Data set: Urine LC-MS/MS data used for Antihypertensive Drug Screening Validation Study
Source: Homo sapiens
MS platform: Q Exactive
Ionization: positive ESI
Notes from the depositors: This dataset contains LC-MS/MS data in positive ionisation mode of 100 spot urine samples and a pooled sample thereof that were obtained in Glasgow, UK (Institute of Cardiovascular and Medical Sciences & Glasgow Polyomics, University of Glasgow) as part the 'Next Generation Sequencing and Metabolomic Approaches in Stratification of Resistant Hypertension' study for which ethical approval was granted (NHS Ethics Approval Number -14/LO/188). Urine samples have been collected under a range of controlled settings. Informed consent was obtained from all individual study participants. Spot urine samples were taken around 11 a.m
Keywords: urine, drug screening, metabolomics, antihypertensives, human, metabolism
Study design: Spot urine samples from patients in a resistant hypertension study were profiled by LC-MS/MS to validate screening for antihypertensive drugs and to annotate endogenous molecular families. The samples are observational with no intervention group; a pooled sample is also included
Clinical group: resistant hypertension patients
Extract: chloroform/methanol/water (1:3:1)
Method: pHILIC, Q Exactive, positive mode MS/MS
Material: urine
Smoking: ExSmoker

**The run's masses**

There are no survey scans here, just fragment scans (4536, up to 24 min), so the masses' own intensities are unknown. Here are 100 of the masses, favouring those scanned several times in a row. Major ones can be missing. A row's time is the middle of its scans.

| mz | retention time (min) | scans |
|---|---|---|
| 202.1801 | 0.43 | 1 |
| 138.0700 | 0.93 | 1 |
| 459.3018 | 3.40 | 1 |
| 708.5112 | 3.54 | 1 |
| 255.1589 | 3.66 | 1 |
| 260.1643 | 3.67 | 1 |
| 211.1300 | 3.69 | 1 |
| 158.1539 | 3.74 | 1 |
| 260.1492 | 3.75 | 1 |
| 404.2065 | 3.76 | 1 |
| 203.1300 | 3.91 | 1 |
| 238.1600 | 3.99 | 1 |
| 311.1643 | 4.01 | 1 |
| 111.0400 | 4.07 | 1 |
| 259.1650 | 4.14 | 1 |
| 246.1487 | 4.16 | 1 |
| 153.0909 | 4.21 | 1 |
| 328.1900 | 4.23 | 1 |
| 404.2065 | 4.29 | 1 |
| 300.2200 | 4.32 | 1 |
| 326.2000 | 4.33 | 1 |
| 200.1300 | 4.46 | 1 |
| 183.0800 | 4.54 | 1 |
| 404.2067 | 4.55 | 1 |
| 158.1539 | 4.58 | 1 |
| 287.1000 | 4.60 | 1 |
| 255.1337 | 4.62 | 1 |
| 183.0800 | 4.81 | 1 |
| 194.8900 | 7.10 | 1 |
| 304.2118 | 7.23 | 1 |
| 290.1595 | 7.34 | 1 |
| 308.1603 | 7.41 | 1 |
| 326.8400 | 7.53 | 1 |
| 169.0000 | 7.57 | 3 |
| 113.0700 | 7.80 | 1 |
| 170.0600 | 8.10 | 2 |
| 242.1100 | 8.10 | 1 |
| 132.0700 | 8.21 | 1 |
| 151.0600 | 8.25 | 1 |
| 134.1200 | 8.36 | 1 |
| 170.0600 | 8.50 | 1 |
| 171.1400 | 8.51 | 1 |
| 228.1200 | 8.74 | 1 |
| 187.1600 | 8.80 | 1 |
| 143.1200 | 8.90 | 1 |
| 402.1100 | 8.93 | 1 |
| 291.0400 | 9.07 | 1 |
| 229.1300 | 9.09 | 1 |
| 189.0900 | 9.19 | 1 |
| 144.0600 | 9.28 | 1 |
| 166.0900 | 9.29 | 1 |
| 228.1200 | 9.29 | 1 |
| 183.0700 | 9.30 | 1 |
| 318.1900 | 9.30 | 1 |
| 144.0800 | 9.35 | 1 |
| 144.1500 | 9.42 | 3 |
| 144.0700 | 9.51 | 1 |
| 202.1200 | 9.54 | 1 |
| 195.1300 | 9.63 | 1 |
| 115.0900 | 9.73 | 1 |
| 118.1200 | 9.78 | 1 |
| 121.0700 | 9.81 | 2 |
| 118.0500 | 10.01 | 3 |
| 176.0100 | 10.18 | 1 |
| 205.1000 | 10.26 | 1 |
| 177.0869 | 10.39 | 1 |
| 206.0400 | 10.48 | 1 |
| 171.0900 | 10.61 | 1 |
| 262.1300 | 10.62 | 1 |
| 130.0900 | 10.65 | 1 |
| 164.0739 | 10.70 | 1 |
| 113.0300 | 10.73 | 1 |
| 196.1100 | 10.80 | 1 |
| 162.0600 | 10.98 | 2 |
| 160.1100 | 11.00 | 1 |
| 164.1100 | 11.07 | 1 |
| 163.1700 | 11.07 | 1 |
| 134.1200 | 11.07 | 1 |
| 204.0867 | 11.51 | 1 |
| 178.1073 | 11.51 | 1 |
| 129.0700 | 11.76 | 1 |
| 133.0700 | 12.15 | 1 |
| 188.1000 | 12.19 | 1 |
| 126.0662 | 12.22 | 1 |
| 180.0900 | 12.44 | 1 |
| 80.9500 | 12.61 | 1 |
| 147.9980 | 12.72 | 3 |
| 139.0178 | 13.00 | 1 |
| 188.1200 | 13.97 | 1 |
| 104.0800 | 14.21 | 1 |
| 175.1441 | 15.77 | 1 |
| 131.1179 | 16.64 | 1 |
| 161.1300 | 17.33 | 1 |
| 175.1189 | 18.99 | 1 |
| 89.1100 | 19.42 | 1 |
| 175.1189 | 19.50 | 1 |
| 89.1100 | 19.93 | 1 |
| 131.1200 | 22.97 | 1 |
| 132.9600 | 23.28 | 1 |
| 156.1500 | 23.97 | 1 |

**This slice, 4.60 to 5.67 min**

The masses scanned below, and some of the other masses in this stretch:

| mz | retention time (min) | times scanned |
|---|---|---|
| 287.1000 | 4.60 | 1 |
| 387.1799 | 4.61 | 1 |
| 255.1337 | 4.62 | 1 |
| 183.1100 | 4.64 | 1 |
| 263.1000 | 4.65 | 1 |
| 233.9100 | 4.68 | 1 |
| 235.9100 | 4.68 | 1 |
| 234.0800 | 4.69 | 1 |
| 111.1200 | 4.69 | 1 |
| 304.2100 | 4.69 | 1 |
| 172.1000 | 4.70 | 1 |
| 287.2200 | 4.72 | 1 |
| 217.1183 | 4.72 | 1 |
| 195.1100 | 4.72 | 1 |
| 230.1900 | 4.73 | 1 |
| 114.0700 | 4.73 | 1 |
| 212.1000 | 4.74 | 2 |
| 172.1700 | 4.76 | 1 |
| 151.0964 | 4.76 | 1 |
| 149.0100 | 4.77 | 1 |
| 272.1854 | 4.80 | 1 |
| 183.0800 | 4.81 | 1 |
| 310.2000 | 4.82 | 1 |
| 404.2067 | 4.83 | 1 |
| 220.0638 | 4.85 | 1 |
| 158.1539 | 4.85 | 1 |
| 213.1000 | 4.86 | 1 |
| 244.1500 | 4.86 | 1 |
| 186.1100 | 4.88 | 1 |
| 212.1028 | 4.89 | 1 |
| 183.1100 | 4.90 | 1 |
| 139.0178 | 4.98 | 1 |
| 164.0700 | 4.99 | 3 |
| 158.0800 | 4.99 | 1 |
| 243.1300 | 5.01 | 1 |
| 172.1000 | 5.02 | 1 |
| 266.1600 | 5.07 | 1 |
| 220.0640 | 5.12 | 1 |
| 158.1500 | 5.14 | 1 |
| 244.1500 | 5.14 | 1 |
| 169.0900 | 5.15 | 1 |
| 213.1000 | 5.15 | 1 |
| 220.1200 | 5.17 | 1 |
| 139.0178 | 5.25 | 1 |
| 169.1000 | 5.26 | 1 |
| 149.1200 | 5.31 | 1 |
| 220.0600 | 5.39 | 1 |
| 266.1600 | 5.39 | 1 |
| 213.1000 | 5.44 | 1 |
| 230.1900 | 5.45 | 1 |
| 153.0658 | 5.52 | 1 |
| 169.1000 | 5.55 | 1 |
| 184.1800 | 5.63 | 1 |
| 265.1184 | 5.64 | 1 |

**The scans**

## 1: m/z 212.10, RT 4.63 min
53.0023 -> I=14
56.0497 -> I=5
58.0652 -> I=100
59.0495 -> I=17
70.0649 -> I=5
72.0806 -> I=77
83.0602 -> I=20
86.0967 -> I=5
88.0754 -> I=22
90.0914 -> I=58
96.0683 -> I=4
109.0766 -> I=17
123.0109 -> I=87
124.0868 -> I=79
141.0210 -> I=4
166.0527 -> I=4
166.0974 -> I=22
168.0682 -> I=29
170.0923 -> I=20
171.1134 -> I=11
Best ion formula, uncertain: C11H15O4+. What was isolated is the M+1 isotope of that ion.

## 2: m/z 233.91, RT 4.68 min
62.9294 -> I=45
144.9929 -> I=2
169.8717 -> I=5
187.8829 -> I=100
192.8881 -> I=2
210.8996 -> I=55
Reads as inorganic or metal-containing ion.

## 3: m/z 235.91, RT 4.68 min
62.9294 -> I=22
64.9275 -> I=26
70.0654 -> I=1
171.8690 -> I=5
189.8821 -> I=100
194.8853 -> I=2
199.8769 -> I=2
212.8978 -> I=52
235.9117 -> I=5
Reads as inorganic or metal-containing ion.

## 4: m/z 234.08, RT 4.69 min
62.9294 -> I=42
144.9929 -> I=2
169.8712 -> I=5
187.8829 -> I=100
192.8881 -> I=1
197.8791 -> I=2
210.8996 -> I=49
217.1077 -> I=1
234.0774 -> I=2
Reads as inorganic or metal-containing ion.

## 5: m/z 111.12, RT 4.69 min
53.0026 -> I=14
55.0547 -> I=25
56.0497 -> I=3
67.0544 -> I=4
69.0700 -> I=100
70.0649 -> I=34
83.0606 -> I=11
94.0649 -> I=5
Unassigned.

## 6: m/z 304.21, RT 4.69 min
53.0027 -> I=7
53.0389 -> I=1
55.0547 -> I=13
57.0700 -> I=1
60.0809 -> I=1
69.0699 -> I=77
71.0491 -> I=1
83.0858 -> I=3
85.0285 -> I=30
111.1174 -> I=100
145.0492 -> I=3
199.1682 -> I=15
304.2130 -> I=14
By mass alone: 85.0285 C4H5O2+, 69.0699 C5H9+. Commonly read as 85.0285 (the acylcarnitine marker), though other structures fit.

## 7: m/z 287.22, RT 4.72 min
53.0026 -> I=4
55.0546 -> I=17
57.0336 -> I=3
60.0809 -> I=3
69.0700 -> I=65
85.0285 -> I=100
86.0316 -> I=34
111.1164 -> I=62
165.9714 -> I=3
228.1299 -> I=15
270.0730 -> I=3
By mass alone: 111.1164 C8H15+, 85.0285 C4H5O2+, 69.0700 C5H9+, 55.0546 C4H7+. Commonly read as 85.0285 (the acylcarnitine marker), though other structures fit.

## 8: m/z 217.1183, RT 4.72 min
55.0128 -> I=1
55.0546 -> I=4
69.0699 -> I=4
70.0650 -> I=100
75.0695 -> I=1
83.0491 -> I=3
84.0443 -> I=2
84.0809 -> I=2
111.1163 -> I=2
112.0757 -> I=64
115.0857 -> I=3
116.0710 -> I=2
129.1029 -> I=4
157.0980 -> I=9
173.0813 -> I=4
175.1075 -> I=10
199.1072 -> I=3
Neutral formula C9H16N2O4 ([M+H]+); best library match 2,5-Bis(acetylamino)pentanoic acid, SMILES CC(=O)NCCCC(NC(C)=O)C(=O)O.
Annotated peaks: 70.0650 C4H8N+ | 84.0809 C5H10N+ | 112.0757 C6H10NO+ | 115.0857 C5H11N2O+ | 116.0710 C5H10NO2+ | 129.1029 C6H13N2O+ (loss of C3H4O3) | 157.0980 C7H13N2O2+ (loss of C2H4O2) | 175.1075 C7H15N2O3+ (loss of C2H2O) | 199.1072 C9H15N2O3+ (loss of H2O)

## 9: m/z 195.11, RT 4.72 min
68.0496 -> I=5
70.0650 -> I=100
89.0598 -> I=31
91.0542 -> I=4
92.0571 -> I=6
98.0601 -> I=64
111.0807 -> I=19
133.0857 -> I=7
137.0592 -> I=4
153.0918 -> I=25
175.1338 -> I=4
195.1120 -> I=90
Possibly a dimer of the ion at 98.0601. By mass alone: 133.0857 C6H13O3+, 111.0807 C7H11O+, 98.0601 C5H8NO+, 89.0598 C4H9O2+, 70.0650 C4H8N+, 68.0496 C4H6N+. Commonly read as 89.0598 (polyethylene glycol unit), 70.0650 (proline immonium), though other structures fit.

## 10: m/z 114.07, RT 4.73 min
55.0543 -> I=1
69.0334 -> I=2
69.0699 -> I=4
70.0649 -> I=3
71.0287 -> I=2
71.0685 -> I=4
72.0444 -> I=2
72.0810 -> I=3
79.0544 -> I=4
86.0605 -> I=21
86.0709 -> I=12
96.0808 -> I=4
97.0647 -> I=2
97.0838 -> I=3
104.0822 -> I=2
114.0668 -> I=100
Unassigned.

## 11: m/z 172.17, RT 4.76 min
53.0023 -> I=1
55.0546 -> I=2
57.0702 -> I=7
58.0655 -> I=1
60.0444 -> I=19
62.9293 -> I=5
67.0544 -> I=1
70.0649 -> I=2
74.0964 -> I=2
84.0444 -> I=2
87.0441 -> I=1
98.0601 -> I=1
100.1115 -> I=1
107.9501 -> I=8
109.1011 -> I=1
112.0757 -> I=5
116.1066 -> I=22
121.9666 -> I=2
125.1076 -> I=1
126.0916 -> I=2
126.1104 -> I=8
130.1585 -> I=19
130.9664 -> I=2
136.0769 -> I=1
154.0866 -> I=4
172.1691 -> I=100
By mass alone: 116.1066 C6H14NO+, 74.0964 C4H12N+, 70.0649 C4H8N+, 60.0444 C2H6NO+, 58.0655 C3H8N+, 57.0702 C4H9+, 55.0546 C4H7+.

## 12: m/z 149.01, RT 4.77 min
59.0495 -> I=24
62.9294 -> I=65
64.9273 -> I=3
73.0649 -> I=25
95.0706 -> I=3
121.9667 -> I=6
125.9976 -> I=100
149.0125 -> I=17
Not annotated.

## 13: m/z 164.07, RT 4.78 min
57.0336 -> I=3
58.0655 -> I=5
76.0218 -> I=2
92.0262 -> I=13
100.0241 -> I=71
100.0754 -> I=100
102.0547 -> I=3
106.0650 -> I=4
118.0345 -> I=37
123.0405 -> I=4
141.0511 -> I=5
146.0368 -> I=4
By mass alone: 100.0754 C5H10NO+, 58.0655 C3H8N+.

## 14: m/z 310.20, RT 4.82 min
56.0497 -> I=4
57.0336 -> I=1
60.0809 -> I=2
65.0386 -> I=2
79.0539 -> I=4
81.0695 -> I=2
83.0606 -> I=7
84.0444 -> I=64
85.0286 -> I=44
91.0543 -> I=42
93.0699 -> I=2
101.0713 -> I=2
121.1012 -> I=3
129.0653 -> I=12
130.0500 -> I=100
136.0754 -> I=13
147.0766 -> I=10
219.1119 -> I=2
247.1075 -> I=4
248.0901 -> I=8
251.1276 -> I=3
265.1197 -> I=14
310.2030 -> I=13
CAR 10:3, C17H27NO4, [M+H]+; acylcarnitine by its class-specific fragments. The chain is known only by its carbons and double bonds.
Annotated peaks: 56.0497 C3H6N+ | 84.0444 C4H6NO+ | 85.0286 C4H5O2+ | 91.0543 C7H7+ | 130.0500 C5H8NO3+ | 136.0754 C8H10NO+ | 310.2030 precursor

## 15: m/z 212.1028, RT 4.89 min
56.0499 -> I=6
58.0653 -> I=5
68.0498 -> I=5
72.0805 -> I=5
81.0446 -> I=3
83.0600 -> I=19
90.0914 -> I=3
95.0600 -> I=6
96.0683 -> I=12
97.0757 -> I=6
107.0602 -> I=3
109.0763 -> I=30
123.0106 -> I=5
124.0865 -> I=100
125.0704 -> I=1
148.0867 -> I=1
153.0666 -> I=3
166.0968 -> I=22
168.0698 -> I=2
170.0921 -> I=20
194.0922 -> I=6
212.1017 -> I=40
C9H13N3O3, [M+H]+: N-Acetyl-3-methylhistidine or an isomer (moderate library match). CC(=O)NC(Cc1cncn1C)C(=O)O.
Annotated peaks: 83.0600 C4H7N2+ | 95.0600 C5H7N2+ | 97.0757 C5H9N2+ | 109.0763 C6H9N2+ | 124.0865 C6H10N3+ (loss of C3H4O3) | 125.0704 C6H9N2O+ (loss of C3H5NO2) | 148.0867 C8H10N3+ (loss of CH2O2 + H2O) | 153.0666 C7H9N2O2+ (loss of C2H5NO) | 166.0968 C8H12N3O+ (loss of CH2O2) | 170.0921 C7H12N3O2+ (loss of C2H2O) | 194.0922 C9H12N3O2+ (loss of H2O) | 212.1017 precursor

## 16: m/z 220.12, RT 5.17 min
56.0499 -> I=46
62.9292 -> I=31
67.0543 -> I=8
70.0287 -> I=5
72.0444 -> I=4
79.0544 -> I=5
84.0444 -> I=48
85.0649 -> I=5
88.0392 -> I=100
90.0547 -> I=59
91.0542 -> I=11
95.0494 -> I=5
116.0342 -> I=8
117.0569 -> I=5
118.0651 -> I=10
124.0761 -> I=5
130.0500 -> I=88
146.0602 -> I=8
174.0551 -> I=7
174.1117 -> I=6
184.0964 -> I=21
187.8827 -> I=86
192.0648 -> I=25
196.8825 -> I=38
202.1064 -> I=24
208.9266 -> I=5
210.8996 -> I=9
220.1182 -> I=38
By mass alone: 130.0500 C5H8NO3+, 84.0444 C4H6NO+, 67.0543 C5H7+, 56.0499 C3H6N+. Commonly read as 84.0444 (glutamate or glutamine fragment), though other structures fit.

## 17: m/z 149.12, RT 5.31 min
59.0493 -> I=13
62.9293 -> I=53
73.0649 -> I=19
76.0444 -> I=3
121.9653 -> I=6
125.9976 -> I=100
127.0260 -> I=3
No confident match or formula.

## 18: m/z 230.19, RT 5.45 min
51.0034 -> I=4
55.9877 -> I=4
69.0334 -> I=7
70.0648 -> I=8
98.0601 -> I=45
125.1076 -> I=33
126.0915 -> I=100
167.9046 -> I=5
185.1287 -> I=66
By mass alone: 70.0648 C4H8N+.

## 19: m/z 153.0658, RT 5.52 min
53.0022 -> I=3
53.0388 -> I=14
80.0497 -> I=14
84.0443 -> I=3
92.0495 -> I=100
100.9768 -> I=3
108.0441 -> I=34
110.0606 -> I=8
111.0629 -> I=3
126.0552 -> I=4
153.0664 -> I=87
Level 3: C7H8N2O2 | [M+H]+ | Cn1ccc(=O)c(C(=N)O)c1 or isomer.
Annotated peaks: 53.0022 C3HO+ | 53.0388 C4H5+ | 80.0497 C5H6N+ (loss of C2H3NO2) | 84.0443 C4H6NO+ (loss of C3H3NO) | 92.0495 C6H6N+ (loss of CH3NO2) | 108.0441 C6H6NO+ (loss of CH3NO) | 153.0664 precursor

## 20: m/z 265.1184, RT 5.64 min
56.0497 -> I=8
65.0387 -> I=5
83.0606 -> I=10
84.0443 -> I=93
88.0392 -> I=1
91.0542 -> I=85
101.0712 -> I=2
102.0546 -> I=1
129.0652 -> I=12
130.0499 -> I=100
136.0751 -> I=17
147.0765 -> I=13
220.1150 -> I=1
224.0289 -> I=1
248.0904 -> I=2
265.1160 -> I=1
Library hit: Phenylacetylglutamine; C13H16N2O4; [M+H]+; NC(=O)CCC(NC(=O)Cc1ccccc1)C(=O)O.
Annotated peaks: 56.0497 C3H6N+ | 83.0606 C4H7N2+ | 84.0443 C4H6NO+ | 91.0542 C7H7+ benzyl/tropylium | 101.0712 C4H9N2O+ | 102.0546 C4H8NO2+ | 129.0652 C5H9N2O2+ | 130.0499 C5H8NO3+ (*C(CCC(N)=O)C(=O)O) | 136.0751 C8H10NO+ (*NC(=O)Cc1ccccc1) | 147.0765 C5H11N2O3+ (*NC(CCC(N)=O)C(=O)O) | 265.1160 precursor

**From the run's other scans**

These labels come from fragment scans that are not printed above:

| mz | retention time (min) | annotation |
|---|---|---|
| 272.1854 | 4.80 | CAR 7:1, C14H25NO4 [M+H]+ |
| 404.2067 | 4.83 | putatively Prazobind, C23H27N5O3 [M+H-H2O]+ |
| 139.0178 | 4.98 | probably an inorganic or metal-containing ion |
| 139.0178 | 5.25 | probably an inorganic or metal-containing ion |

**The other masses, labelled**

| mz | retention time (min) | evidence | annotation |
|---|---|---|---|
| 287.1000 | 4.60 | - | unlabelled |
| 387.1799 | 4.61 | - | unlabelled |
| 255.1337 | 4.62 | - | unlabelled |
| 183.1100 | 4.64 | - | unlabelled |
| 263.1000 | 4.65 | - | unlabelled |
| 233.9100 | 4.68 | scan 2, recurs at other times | probably an inorganic or metal-containing ion (perhaps background, or a peak's tail) |
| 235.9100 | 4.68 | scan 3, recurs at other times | probably an inorganic or metal-containing ion (perhaps background, or a peak's tail) |
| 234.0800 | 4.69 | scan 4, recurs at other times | probably an inorganic or metal-containing ion (perhaps background, or a peak's tail) |
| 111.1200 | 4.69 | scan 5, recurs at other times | unlabelled (perhaps background, or a peak's tail) |
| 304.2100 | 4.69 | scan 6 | unlabelled |
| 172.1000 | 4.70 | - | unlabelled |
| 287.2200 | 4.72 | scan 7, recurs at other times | unlabelled (perhaps background, or a peak's tail) |
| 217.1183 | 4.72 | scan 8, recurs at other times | putatively 2,5-Bis(acetylamino)pentanoic acid, C9H16N2O4 [M+H]+ (perhaps background, or a peak's tail) |
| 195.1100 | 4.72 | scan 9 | unlabelled |
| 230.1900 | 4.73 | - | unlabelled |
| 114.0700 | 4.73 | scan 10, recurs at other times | unlabelled (perhaps background, or a peak's tail) |
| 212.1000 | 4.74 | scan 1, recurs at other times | perhaps an isotope peak of C11H15O4+ (perhaps background, or a peak's tail) |
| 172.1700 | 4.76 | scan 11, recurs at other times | unlabelled (perhaps background, or a peak's tail) |
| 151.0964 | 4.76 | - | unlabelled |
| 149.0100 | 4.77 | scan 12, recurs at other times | unlabelled (perhaps background, or a peak's tail) |
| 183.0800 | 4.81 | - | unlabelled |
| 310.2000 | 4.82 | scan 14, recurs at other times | CAR 10:3, C17H27NO4 [M+H]+ (perhaps background, or a peak's tail) |
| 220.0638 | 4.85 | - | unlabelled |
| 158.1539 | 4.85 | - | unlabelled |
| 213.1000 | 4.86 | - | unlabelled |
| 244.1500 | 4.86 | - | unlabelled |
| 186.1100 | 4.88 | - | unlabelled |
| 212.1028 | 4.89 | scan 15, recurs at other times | tentatively N-Acetyl-3-methylhistidine or an isomer, C9H13N3O3 [M+H]+ (perhaps background, or a peak's tail) |
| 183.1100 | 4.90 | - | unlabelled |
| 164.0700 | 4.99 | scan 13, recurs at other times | unlabelled (perhaps background, or a peak's tail) |
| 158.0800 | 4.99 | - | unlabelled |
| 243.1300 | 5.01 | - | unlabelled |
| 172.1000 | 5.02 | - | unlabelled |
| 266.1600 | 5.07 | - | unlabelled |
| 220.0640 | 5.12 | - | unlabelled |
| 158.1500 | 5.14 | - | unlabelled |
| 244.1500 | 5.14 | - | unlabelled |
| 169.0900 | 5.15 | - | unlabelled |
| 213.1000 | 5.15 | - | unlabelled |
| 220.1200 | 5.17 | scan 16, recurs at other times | unlabelled (perhaps background, or a peak's tail) |
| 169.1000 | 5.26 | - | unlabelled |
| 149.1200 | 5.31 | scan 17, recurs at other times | unlabelled (perhaps background, or a peak's tail) |
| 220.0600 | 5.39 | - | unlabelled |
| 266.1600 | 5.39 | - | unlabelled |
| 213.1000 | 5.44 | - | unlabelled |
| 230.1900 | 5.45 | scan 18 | unlabelled |
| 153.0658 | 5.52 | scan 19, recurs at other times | tentatively Cn1ccc(=O)c(C(=N)O)c1 or an isomer, C7H8N2O2 [M+H]+ (perhaps background, or a peak's tail) |
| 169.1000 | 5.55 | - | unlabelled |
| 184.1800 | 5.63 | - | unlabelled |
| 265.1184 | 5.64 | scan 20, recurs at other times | putatively Phenylacetylglutamine, C13H16N2O4 [M+H]+ (perhaps background, or a peak's tail) |